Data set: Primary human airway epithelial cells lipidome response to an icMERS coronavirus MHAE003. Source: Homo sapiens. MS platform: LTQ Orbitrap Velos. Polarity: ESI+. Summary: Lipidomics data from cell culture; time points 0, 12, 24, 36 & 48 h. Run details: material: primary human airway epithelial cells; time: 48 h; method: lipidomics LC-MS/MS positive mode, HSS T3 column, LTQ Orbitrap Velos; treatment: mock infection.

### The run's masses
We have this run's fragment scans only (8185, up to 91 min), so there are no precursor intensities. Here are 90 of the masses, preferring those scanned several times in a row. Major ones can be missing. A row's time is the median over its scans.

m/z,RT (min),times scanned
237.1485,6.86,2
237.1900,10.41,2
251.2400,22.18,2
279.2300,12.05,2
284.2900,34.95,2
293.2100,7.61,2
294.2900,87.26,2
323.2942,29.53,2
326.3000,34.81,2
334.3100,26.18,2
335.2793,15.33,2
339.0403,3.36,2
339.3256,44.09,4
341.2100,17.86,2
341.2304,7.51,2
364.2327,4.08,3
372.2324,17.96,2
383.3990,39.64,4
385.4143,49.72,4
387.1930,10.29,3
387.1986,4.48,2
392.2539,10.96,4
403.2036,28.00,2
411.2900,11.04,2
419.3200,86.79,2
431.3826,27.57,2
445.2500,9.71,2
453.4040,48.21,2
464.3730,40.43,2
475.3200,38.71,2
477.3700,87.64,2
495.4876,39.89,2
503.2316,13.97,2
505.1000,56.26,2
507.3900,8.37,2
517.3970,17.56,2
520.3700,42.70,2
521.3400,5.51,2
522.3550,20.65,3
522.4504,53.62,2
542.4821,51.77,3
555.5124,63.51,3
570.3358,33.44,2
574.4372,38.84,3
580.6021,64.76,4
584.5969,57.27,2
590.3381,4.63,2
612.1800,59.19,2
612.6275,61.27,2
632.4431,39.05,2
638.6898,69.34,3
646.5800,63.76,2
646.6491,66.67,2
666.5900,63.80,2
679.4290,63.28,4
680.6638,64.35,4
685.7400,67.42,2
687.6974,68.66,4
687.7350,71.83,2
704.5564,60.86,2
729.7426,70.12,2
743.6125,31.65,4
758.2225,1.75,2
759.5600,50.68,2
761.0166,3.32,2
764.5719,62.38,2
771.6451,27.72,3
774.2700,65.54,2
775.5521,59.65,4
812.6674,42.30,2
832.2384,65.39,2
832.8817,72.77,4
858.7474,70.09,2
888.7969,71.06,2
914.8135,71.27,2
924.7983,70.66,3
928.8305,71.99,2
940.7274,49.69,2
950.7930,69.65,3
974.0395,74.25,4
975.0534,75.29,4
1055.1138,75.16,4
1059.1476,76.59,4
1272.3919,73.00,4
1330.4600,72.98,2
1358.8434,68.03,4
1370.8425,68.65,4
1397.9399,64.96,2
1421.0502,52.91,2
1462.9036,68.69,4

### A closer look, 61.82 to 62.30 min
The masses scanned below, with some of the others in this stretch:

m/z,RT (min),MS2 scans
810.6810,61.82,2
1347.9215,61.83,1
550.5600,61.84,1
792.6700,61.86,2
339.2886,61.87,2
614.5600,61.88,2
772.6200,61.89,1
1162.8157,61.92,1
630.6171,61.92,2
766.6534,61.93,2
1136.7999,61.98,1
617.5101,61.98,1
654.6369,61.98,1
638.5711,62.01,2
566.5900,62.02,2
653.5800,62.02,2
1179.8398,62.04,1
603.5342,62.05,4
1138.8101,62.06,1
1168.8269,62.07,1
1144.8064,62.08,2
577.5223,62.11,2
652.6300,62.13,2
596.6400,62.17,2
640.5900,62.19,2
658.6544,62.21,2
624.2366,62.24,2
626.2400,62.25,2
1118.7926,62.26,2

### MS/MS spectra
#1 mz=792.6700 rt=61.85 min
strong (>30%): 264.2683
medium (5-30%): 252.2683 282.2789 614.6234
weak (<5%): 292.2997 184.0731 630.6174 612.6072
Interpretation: Probably HexCer 42:2;O2, C48H91NO8, as [M+H-H2O]+. Estimated probability 0.82.
Annotated peaks:
  252.2683 C17H34N+
  264.2683 C18H34N+
  282.2789 C18H36NO+
  292.2997 C20H38N+
  614.6234 C42H80NO+

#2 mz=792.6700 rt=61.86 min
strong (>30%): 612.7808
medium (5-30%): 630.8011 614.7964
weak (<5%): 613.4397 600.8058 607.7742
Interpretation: Composition C48H90NO7+; not identified further. This scan alone may not settle the call. Much of the strong signal is not assigned to this ion.

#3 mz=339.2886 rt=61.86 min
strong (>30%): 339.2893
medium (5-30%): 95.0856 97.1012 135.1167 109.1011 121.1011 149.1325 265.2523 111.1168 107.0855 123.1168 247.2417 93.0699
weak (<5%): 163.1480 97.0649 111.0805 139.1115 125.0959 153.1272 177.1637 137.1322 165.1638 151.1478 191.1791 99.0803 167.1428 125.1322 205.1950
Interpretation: Ion C21H39O3+, likely [M+H-H2O]+ of C21H40O4; structure open. Estimated probability 0.84.
Annotated peaks:
  93.0699 C7H9+
  95.0856 C7H11+
  97.0649 C6H9O+
  97.1012 C7H13+
  99.0803 C6H11O+
  107.0855 C8H11+
  109.1011 C8H13+
  111.0805 C7H11O+
  111.1168 C8H15+
  121.1011 C9H13+
  123.1168 C9H15+
  125.0959 C8H13O+
  125.1322 C9H17+
  135.1167 C10H15+
  137.1322 C10H17+
  139.1115 C9H15O+
  149.1325 C11H17+
  151.1478 C11H19+
  153.1272 C10H17O+
  163.1480 C12H19+
  165.1638 C12H21+
  167.1428 C11H19O+
  177.1637 C13H21+
  191.1791 C14H23+
  247.2417 C18H31+
  265.2523 C18H33O+
  339.2893 precursor

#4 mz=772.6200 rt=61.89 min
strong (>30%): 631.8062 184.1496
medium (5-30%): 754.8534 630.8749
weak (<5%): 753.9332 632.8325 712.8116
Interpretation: Ion formula probably C44H87NO7P+. Much of the strong signal is not assigned to this ion.

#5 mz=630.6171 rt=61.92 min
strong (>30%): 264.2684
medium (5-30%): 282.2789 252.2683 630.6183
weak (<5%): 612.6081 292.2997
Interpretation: [M+H-H2O]+ of Cer 18:1;O2/24:1, C42H81NO3 (rule-based lipid annotation).
Annotated peaks:
  252.2683 C17H34N+
  264.2684 C18H34N+
  282.2789 C18H36NO+
  612.6081 C42H78NO+
  630.6183 precursor

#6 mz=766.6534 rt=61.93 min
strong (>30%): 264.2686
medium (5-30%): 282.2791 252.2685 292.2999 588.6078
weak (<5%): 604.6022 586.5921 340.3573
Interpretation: Ion C46H88NO7+, likely [M+H-H2O]+ of C46H89NO8; structure open. Estimated probability 0.99. Likely class: Sphingolipids.
Annotated peaks:
  252.2685 C17H34N+
  264.2686 C18H34N+
  282.2791 C18H36NO+
  292.2999 C20H38N+
  588.6078 C40H78NO+

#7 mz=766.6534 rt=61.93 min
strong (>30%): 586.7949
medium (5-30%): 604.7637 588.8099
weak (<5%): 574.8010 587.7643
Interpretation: Composition C46H88NO7+; not identified further. This scan alone may not settle the call. Much of the strong signal is not assigned to this ion.

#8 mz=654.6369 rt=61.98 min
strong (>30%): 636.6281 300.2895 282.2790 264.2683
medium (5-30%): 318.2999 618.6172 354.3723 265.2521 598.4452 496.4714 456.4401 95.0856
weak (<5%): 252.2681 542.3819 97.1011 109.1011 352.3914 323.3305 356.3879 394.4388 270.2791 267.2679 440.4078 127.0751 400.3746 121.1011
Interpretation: Probably Cer 41:0;O3, C41H83NO4, as [M+H]+. Estimated probability 0.77.
Annotated peaks:
  95.0856 C7H11+
  252.2681 C17H34N+
  264.2683 C18H34N+
  265.2521 C18H33O+
  282.2790 C18H36NO+
  300.2895 C18H38NO2+
  318.2999 C18H40NO3+
  354.3723 C23H48NO+
  456.4401 C28H58NO3+
  496.4714 C31H62NO3+
  618.6172 C41H80NO2+
  636.6281 C41H82NO3+

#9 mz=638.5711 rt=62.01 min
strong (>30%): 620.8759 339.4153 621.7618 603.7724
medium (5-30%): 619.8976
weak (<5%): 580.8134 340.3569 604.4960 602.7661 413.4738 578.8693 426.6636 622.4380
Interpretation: Composition C39H76NO5+; not identified further. This scan alone may not settle the call. Much of the strong signal is not assigned to this ion.

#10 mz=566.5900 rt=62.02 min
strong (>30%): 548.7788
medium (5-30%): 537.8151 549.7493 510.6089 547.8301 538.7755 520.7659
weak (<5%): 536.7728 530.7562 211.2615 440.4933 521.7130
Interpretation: Ion formula probably C37H76NO2+. This scan alone may not settle the call.

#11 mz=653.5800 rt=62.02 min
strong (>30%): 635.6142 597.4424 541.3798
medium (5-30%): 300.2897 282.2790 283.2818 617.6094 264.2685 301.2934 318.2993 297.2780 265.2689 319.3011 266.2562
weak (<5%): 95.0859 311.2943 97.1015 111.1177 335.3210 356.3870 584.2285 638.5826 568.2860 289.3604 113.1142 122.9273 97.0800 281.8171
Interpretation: Reads as inorganic or metal-containing ion. This scan alone may not settle the call. Estimated probability 0.77.

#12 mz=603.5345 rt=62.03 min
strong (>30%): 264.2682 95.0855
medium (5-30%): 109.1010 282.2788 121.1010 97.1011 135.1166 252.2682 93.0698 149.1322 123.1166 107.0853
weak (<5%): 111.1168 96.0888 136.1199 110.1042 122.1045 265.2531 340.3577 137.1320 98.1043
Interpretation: Ion formula probably C39H71O4+. This scan alone may not settle the call. Much of the strong signal is not assigned to this ion.

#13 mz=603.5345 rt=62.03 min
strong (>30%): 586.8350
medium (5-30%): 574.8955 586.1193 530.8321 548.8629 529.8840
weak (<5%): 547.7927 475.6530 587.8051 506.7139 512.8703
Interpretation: Composition C39H71O4+; not identified further. This scan alone may not settle the call. Much of the strong signal is not assigned to this ion.

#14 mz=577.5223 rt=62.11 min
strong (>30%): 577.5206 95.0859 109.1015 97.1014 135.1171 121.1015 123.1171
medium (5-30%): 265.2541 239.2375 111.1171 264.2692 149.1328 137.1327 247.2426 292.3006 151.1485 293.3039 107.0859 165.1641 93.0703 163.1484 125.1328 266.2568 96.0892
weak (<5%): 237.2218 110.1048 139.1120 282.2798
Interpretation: Ion C37H69O4+, likely [M+H-H2O]+ of C37H70O5; structure open. Estimated probability 0.94. Likely class: Glycerolipids.
Annotated peaks:
  93.0703 C7H9+
  95.0859 C7H11+
  97.1014 C7H13+
  107.0859 C8H11+
  109.1015 C8H13+
  111.1171 C8H15+
  121.1015 C9H13+
  123.1171 C9H15+
  125.1328 C9H17+
  135.1171 C10H15+
  137.1327 C10H17+
  139.1120 C9H15O+
  149.1328 C11H17+
  151.1485 C11H19+
  163.1484 C12H19+
  165.1641 C12H21+
  237.2218 C16H29O+
  239.2375 C16H31O+
  247.2426 C18H31+
  265.2541 C18H33O+
  577.5206 precursor

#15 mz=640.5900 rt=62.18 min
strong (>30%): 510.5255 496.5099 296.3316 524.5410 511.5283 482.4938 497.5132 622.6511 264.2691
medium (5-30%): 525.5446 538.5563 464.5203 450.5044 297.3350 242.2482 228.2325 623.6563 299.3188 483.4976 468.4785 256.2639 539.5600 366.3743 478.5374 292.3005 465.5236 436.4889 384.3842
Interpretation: Formula candidates: C39H78NO5+, score 0.23. Neutral losses: C6H10O5 to 478.5374.

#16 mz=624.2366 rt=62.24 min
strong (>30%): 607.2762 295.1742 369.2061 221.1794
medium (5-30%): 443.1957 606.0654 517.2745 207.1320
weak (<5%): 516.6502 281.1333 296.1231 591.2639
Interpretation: Reads as siloxane background ion. This scan alone may not settle the call. Estimated probability 0.93.

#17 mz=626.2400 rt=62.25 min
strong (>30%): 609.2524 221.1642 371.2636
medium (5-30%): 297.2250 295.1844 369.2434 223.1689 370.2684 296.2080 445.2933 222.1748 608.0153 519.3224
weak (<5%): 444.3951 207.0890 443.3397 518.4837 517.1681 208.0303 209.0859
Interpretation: Reads as siloxane background ion. This scan alone may not settle the call. Estimated probability 0.93.

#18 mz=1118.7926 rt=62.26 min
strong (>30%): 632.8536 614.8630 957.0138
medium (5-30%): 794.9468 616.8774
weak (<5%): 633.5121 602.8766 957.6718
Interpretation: Composition C60H112NO17+; not identified further. This scan alone may not settle the call. Much of the strong signal is not assigned to this ion.

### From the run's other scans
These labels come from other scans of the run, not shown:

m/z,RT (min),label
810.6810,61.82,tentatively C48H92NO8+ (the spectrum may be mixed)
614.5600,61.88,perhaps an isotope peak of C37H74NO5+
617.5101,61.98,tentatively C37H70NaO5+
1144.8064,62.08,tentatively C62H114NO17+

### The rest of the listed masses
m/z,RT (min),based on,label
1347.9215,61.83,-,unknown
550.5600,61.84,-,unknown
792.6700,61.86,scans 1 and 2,"likely HexCer 42:2;O2, C48H91NO8 [M+H-H2O]+"
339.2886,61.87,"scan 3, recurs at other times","probably C21H40O4 [M+H-H2O]+ (perhaps background, or a peak's tail)"
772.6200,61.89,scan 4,tentatively C44H87NO7P+ (the spectrum may be mixed)
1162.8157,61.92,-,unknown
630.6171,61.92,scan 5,"Cer 18:1;O2/24:1, C42H81NO3 [M+H-H2O]+"
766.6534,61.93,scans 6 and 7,probably C46H89NO8 [M+H-H2O]+
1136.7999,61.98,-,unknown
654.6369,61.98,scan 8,"likely Cer 41:0;O3, C41H83NO4 [M+H]+"
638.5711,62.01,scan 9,probably C39H76NO5+ (the spectrum may be mixed)
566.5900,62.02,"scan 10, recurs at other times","tentatively C37H76NO2+ (perhaps background, or a peak's tail)"
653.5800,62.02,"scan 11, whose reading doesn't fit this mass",unknown
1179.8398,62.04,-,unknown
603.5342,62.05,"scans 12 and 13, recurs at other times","tentatively C39H71O4+ (the spectrum may be mixed) (perhaps background, or a peak's tail)"
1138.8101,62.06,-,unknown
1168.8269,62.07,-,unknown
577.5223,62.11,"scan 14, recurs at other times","probably C37H70O5 [M+H-H2O]+ (perhaps background, or a peak's tail)"
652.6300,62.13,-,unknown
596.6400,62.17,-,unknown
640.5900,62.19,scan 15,unknown
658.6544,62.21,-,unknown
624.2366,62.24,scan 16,probably a siloxane background ion
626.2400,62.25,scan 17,probably a siloxane background ion
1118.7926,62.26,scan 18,probably C60H112NO17+ (the spectrum may be mixed)